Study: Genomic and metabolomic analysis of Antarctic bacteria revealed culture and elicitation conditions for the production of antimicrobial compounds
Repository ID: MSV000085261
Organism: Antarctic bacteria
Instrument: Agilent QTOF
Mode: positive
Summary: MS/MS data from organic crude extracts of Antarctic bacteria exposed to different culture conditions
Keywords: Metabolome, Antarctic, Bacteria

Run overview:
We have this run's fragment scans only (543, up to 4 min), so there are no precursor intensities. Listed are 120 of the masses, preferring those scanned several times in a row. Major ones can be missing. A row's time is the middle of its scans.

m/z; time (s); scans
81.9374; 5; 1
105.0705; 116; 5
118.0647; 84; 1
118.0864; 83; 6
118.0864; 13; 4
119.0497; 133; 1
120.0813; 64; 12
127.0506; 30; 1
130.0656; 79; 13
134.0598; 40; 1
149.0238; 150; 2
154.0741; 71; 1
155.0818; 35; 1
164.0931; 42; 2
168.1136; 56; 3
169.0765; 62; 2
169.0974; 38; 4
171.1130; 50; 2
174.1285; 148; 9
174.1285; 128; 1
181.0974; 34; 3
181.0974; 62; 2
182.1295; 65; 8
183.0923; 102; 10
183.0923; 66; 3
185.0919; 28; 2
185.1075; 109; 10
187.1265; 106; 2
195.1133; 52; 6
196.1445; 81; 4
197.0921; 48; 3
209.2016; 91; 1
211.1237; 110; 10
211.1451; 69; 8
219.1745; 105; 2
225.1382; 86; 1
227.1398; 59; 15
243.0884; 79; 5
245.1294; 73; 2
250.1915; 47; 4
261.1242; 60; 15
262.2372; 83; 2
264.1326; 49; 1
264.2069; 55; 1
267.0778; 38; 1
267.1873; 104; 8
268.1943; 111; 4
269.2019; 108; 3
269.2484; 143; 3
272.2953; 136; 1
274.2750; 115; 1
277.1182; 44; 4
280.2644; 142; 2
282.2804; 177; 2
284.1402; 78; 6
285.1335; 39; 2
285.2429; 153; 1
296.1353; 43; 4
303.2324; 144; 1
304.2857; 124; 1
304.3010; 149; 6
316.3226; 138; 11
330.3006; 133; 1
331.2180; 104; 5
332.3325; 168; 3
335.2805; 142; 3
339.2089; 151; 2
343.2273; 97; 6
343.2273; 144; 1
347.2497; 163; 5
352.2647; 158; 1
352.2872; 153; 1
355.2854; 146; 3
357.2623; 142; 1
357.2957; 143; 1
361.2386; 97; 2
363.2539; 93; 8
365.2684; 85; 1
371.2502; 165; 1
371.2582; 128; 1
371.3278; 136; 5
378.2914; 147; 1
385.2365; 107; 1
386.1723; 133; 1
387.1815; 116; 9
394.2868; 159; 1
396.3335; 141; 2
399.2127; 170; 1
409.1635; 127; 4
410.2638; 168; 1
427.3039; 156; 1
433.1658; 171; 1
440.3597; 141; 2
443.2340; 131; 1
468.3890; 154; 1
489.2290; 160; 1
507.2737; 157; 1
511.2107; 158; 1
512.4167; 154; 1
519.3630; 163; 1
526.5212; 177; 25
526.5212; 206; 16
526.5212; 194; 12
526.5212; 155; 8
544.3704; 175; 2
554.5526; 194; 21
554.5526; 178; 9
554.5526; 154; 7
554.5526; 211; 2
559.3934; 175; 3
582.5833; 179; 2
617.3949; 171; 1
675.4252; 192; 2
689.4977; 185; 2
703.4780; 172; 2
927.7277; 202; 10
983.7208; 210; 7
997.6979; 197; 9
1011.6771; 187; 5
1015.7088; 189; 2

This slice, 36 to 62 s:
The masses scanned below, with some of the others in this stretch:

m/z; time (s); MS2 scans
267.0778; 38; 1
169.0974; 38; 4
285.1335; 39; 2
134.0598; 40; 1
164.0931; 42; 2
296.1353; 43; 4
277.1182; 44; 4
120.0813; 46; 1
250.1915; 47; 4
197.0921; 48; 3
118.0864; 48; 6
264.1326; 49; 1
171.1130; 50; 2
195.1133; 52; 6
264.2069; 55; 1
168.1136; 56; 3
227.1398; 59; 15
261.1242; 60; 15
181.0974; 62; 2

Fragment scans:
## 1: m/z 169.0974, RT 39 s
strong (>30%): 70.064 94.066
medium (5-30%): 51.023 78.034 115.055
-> Likely formula C8H12N2O2 ([M+H]+, ion C8H13N2O2+). Confidence 0.72.
Annotated peaks:
51.023 C4H3+ loss of C4H10N2O2
70.064 C4H8N+ loss of C4H5NO2
78.034 C5H4N+ loss of C3H9NO2
94.066 C6H8N+ loss of C2H5NO2

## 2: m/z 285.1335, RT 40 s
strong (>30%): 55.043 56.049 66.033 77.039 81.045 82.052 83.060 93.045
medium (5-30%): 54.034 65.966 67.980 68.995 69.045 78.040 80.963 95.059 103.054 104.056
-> Formula candidates: C15H17N4O2+ 0.69. The first would be C15H16N4O2 as [M+H]+. If C15H17N4O2+: fragment formulas: 103.054 C8H7+, 95.059 C5H7N2+, 93.045 C5H5N2+, 83.060 C4H7N2+, 81.045 C4H5N2+, 77.039 C6H5+, 69.045 C3H5N2+, 68.995 C3HO2+, 66.033 C4H4N+, 56.049 C3H6N+, 54.034 C3H4N+.

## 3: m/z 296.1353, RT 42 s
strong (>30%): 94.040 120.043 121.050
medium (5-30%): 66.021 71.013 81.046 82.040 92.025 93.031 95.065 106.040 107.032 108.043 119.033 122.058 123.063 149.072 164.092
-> Likely N6,N6-Dimethyladenosine, CN(C)c1ncnc2c1ncn2C1OC(CO)C(O)C1O (C12H17N5O4, [M+H]+). Confidence 0.75.
Annotated peaks:
71.013 C3H3O2+
81.046 C4H5N2+
82.040 C3H4N3+
94.040 C4H4N3+
106.040 C5H4N3+ loss of C7H14N2O4
108.043 C6H6NO+ loss of C6H12N4O3
119.033 C4H7O4+ loss of C8H11N5
149.072 C8H9N2O+ loss of C4H9N3O3
164.092 C7H10N5+ (*n1cnc2c(N(C)C)ncnc21)
Candidates for C12H17N5O4 [M+H]+, with the chance of each:
75% N6,N6-Dimethyladenosine, CN(C)c1ncnc2c1ncn2C1OC(CO)C(O)C1O
25% not listed

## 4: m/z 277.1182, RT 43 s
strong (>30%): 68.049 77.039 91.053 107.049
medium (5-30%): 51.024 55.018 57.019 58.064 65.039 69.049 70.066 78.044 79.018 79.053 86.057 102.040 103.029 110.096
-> Tentatively cyclo(3-Hydroxy-Pro-Tyr), O=C1NC(Cc2ccc(O)cc2)C(=O)N2CC(O)CC12 or a related isomer (C14H16N2O4, [M+H]+). Confidence 0.61. Likely class: Carboxylic acids and derivatives.
Annotated peaks:
51.024 C4H3+
55.018 C3H3O+
58.064 C3H8N+
65.039 C5H5+
68.049 C4H6N+
70.066 C4H8N+
77.039 C6H5+
79.018 C5H3O+ loss of C9H14N2O3
79.053 C6H7+ loss of C8H10N2O4
91.053 C7H7+ loss of C7H10N2O4
107.049 C7H7O+ loss of C7H10N2O3
110.096 C7H12N+ loss of C7H5NO4

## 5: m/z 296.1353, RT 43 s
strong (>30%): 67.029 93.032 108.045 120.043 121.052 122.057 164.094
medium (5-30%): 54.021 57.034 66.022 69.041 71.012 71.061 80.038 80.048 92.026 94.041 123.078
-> Likely N6,N6-Dimethyladenosine, CN(C)c1ncnc2c1ncn2C1OC(CO)C(O)C1O (C12H17N5O4, [M+H]+). This scan alone may not settle the call. Confidence 0.73.
Annotated peaks:
57.034 C3H5O+
67.029 C3H3N2+
71.012 C3H3O2+
71.061 C3H7N2+
80.048 C5H6N+
108.045 C6H6NO+ loss of C6H12N4O3
Candidates for C12H17N5O4 [M+H]+, with the chance of each:
73% N6,N6-Dimethyladenosine, CN(C)c1ncnc2c1ncn2C1OC(CO)C(O)C1O
4% CN(C)c1ncnc2c1cnn2C1OC(CO)C(O)C1O
23% not listed

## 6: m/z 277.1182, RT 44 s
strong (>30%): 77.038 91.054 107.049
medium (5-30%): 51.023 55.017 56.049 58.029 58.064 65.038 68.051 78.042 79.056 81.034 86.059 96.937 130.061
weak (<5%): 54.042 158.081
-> Tentatively cyclo(3-Hydroxy-Pro-Tyr), O=C1NC(Cc2ccc(O)cc2)C(=O)N2CC(O)CC12 or a related isomer (C14H16N2O4, [M+H]+). Confidence 0.62. Likely class: Carboxylic acids and derivatives.
Annotated peaks:
51.023 C4H3+
55.017 C3H3O+
56.049 C3H6N+
58.029 C2H4NO+
58.064 C3H8N+
65.038 C5H5+
68.051 C4H6N+
77.038 C6H5+
81.034 C5H5O+ loss of C9H12N2O3
86.059 C4H8NO+ loss of C10H9NO3
91.054 C7H7+ loss of C7H10N2O4
107.049 C7H7O+ loss of C7H10N2O3
158.081 C7H12NO3+ loss of C7H5NO

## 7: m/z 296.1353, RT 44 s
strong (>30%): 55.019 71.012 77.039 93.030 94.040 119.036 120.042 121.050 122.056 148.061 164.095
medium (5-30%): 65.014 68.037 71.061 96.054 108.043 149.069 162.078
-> Likely N6,N6-Dimethyladenosine, CN(C)c1ncnc2c1ncn2C1OC(CO)C(O)C1O (C12H17N5O4, [M+H]+). Confidence 0.74.
Annotated peaks:
55.019 C3H3O+
65.014 C3HN2+
71.012 C3H3O2+
71.061 C3H7N2+
77.039 C6H5+
94.040 C4H4N3+
96.054 C4H6N3+
162.078 C7H8N5+ (*n1cnc2c(N(C)C)ncnc21)
Candidates for C12H17N5O4 [M+H]+, with the chance of each:
74% N6,N6-Dimethyladenosine, CN(C)c1ncnc2c1ncn2C1OC(CO)C(O)C1O
26% not listed

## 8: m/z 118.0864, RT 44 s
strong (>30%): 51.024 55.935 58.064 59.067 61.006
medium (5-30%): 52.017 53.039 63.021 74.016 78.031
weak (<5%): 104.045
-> Composition C5H12NO2+; not identified further.

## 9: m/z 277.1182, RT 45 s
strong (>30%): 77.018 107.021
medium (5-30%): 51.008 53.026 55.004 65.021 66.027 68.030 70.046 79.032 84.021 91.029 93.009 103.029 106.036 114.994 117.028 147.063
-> Composition C14H17N2O4+; not identified further. This scan alone may not settle the call. Some main peaks are unassigned, so the spectrum may be mixed.

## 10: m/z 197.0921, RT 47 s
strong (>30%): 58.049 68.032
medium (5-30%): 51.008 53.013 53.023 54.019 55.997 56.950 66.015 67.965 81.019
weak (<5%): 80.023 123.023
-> Ion formula probably C9H13N2O3+. This scan alone may not settle the call. Some main peaks are unassigned, so the spectrum may be mixed.

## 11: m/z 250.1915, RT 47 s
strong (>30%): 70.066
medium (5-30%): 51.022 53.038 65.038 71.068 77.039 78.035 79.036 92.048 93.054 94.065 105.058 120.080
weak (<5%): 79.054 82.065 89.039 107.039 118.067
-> By mass alone: 70.066 C4H8N+. Often a marker: 70.066 (proline immonium); isomers are possible. Formula candidates: C14H24N3O+ 0.16.

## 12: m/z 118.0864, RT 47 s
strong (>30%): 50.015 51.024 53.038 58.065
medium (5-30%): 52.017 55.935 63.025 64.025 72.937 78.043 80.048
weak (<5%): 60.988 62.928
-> Ion formula probably C5H12NO2+. Confidence 0.67.
Annotated peaks:
51.024 C4H3+
53.038 C4H5+
58.065 C3H8N+ loss of C2H4O2

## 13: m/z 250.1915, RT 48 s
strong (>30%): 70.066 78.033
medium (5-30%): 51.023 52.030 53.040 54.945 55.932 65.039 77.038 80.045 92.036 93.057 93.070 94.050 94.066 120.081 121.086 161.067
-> By mass alone: 94.066 C6H8N+, 93.070 C7H9+, 70.066 C4H8N+, 65.039 C5H5+, 53.040 C4H5+, 51.023 C4H3+. Often a marker: 70.066 (proline immonium); isomers are possible. Formula candidates: C14H24N3O+ 0.22.

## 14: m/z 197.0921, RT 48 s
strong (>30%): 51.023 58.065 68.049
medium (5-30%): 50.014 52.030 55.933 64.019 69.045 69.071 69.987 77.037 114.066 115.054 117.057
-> Composition C9H13N2O3+; not identified further. This scan alone may not settle the call. Confidence 0.95.
Annotated peaks:
51.023 C4H3+ loss of C5H10N2O3
58.065 C3H8N+ loss of C6H5NO3
64.019 C4H2N+ loss of C5H11NO3
68.049 C4H6N+ loss of C5H7NO3
69.045 C3H5N2+ loss of C6H8O3
69.071 C5H9+ loss of C4H4N2O3
77.037 C6H5+ loss of C3H8N2O3
Candidates for C9H12N2O3 [M+H]+, with the chance of each:
6% C=CCN1C(=O)N2CCCC2(O)C1=O
4% C=CCN1C(=O)C2CC(O)CN2C1=O (in silico)
3% CC=C1NC(=O)C2CC(O)CN2C1=O (in silico)
87% not listed

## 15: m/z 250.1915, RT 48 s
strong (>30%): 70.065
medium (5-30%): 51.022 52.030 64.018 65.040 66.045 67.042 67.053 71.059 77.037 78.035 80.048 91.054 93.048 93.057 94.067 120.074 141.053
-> By mass alone: 71.059 C3H7N2+, 70.065 C4H8N+, 65.040 C5H5+. Often a marker: 70.065 (proline immonium); isomers are possible. Formula candidates: C14H24N3O+ 0.14.

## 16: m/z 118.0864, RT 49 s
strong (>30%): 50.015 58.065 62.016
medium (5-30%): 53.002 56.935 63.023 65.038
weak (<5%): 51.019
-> Ion formula probably C5H12NO2+. Confidence 0.89.
Annotated peaks:
53.002 C3HO+
58.065 C3H8N+ loss of C2H4O2
65.038 C5H5+ loss of 2 H2O + NH3

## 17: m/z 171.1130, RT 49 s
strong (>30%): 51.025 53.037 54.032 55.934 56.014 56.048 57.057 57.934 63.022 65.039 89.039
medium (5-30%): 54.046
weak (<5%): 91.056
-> Likely formula C8H14N2O2 ([M+H]+, ion C8H15N2O2+). This scan alone may not settle the call. Confidence 0.77.
Annotated peaks:
54.032 C3H4N+ loss of C5H11NO2
56.014 C2H2NO+ loss of C6H13NO
56.048 C3H6N+ loss of C5H9NO2
63.022 C5H3+
65.039 C5H5+ loss of C3H10N2O2
89.039 C7H5+

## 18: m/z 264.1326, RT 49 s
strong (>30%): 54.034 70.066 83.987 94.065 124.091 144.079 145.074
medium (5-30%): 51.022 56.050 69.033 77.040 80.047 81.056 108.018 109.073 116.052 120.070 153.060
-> By mass alone: 108.018 C4H2N3O+, 70.066 C4H8N+, 56.050 C3H6N+, 54.034 C3H4N+. Often a marker: 70.066 (proline immonium); isomers are possible. Formula candidates: C13H18N3O3+ 0.46.

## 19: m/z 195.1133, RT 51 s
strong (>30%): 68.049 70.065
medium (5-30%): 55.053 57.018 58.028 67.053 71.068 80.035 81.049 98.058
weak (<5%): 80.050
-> [M+H]+ of C10H14N2O2; probably O=C1C2CCCN2C(=O)C2CCCN12 or a near isomer. Confidence 0.71.
Annotated peaks:
55.053 C4H7+ loss of C6H8N2O2
58.028 C2H4NO+ loss of C8H11NO
67.053 C5H7+ loss of C5H8N2O2
68.049 C4H6N+ loss of C6H9NO2
70.065 C4H8N+ loss of C6H7NO2
98.058 C5H8NO+ loss of C5H7NO

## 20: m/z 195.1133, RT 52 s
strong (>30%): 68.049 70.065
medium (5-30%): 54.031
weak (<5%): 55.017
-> Tentatively O=C1C2CCCN2C(=O)C2CCCN12 or a related isomer (C10H14N2O2, [M+H]+). Confidence 0.61.
Annotated peaks:
68.049 C4H6N+ loss of C6H9NO2
70.065 C4H8N+ loss of C6H7NO2

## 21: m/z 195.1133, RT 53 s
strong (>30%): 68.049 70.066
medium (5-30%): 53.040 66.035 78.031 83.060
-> [M+H]+ of C10H14N2O2; probably O=C1C2CCCN2C(=O)C2CCCN12 or a near isomer. Confidence 0.73. Likely class: Carboxylic acids and derivatives.
Annotated peaks:
66.035 C4H4N+ loss of C6H11NO2
68.049 C4H6N+ loss of C6H9NO2
70.066 C4H8N+ loss of C6H7NO2
83.060 C4H7N2+ loss of C6H8O2

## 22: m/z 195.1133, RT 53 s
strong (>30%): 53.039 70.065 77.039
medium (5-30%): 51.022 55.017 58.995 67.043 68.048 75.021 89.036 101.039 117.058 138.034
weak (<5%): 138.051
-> Tentatively O=C1C2CCCN2C(=O)C2CCCN12 or a related isomer (C10H14N2O2, [M+H]+). This scan alone may not settle the call. Confidence 0.57.
Annotated peaks:
51.022 C4H3+ loss of C6H12N2O2
53.039 C4H5+ loss of C6H10N2O2
55.017 C3H3O+ loss of C7H12N2O
68.048 C4H6N+ loss of C6H9NO2
70.065 C4H8N+ loss of C6H7NO2
77.039 C6H5+ loss of C4H10N2O2
89.036 C2H5N2O2+ loss of C8H10
101.039 C8H5+

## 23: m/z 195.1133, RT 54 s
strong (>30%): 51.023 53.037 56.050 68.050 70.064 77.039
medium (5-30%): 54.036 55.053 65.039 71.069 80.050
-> Likely formula C10H14N2O2 ([M+H]+, ion C10H15N2O2+). Confidence 0.71.
Annotated peaks:
51.023 C4H3+ loss of C6H12N2O2
53.037 C4H5+ loss of C6H10N2O2
55.053 C4H7+ loss of C6H8N2O2
56.050 C3H6N+ loss of C7H9NO2
65.039 C5H5+ loss of C5H10N2O2
68.050 C4H6N+ loss of C6H9NO2
70.064 C4H8N+ loss of C6H7NO2
77.039 C6H5+ loss of C4H10N2O2
80.050 C5H6N+ loss of C5H9NO2
Candidates for C10H14N2O2 [M+H]+, with the chance of each:
30% O=C1C2CCCN2C(=O)C2CCCN12
5% C=CCC1NC(=O)C2CCCN2C1=O
65% not listed

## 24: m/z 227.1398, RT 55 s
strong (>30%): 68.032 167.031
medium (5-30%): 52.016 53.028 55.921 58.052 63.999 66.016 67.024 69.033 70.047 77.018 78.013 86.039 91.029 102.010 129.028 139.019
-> Composition C11H19N2O3+; not identified further. This scan alone may not settle the call. Some main peaks are unassigned, so the spectrum may be mixed.

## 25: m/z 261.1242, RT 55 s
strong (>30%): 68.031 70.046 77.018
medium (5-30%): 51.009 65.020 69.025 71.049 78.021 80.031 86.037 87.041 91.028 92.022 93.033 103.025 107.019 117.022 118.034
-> Composition C14H17N2O3+; not identified further. This scan alone may not settle the call. Some main peaks are unassigned, so the spectrum may be mixed.

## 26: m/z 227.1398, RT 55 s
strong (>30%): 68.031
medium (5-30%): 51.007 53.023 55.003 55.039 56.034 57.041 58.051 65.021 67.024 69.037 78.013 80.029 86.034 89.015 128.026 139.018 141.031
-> Composition C11H19N2O3+; not identified further. This scan alone may not settle the call. Some main peaks are unassigned, so the spectrum may be mixed.

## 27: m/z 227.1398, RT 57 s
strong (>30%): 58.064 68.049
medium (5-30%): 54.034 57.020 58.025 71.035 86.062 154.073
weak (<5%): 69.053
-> Likely formula C11H18N2O3 ([M+H]+, ion C11H19N2O3+). Confidence 0.96.
Annotated peaks:
54.034 C3H4N+ loss of C8H15NO3
58.064 C3H8N+ loss of C8H11NO3
68.049 C4H6N+ loss of C7H13NO3
Candidates for C11H18N2O3 [M+H]+, with the chance of each:
10% CC(C)CC1NC(=O)C2C(O)CCN2C1=O
9% cyclo(L-Leu-L-4-Hyp), CC(C)CC1NC(=O)C2CC(O)CN2C1=O
6% CCC(C)C1NC(=O)C2C(O)CCN2C1=O
4% CCC(C)C1NC(=O)C2CC(O)CN2C1=O
71% not listed

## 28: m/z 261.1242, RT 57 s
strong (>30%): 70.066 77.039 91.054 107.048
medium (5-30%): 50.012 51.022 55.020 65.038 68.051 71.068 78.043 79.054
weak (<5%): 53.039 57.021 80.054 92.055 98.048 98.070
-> [M+H]+ of C14H16N2O3: cyclo(tyrosyl-prolyl), O=C1NC(Cc2ccc(O)cc2)C(=O)N2CCCC12, or an isomer much like it. Confidence 0.92. Likely class: Carboxylic acids and derivatives.
Annotated peaks:
51.022 C4H3+
53.039 C4H5+
65.038 C5H5+ loss of C9H12N2O3
68.051 C4H6N+ loss of C10H11NO3
70.066 C4H8N+ loss of C10H9NO3
77.039 C6H5+ loss of C8H12N2O3
79.054 C6H7+ loss of C8H10N2O3
91.054 C7H7+ loss of C7H10N2O3
107.048 C7H7O+ loss of C7H10N2O2

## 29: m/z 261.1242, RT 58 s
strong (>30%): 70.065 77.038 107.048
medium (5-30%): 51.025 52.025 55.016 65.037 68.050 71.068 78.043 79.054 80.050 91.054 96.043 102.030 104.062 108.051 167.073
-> [M+H]+ of C14H16N2O3: cyclo(tyrosyl-prolyl), O=C1NC(Cc2ccc(O)cc2)C(=O)N2CCCC12, or an isomer much like it. Confidence 0.91. Likely class: Carboxylic acids and derivatives.
Annotated peaks:
55.016 C3H3O+
68.050 C4H6N+ loss of C10H11NO3
70.065 C4H8N+ loss of C10H9NO3
77.038 C6H5+ loss of C8H12N2O3
79.054 C6H7+ loss of C8H10N2O3
80.050 C5H6N+ loss of C9H11NO3
91.054 C7H7+ loss of C7H10N2O3
96.043 C5H6NO+ loss of C9H11NO2
107.048 C7H7O+ loss of C7H10N2O2

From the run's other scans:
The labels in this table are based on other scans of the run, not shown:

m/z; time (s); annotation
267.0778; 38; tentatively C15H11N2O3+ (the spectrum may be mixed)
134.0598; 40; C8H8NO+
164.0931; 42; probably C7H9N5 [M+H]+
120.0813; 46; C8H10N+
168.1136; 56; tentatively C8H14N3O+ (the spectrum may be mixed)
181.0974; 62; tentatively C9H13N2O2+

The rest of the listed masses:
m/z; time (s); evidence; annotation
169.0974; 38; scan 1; probably C8H12N2O2 [M+H]+
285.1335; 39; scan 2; unknown
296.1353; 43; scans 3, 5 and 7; likely N6,N6-Dimethyladenosine, C12H17N5O4 [M+H]+
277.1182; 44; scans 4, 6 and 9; tentatively cyclo(3-Hydroxy-Pro-Tyr) or an isomer, C14H16N2O4 [M+H]+
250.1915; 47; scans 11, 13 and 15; unknown
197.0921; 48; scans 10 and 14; tentatively C9H13N2O3+ (the spectrum may be mixed)
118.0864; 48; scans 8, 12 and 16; probably C5H12NO2+
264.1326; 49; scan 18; unknown
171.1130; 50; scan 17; probably C8H14N2O2 [M+H]+
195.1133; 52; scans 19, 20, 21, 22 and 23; likely O=C1C2CCCN2C(=O)C2CCCN12 or an isomer, C10H14N2O2 [M+H]+
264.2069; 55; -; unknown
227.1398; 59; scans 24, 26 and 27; probably C11H18N2O3 [M+H]+
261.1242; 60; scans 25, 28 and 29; cyclo(tyrosyl-prolyl) or an isomer, C14H16N2O3 [M+H]+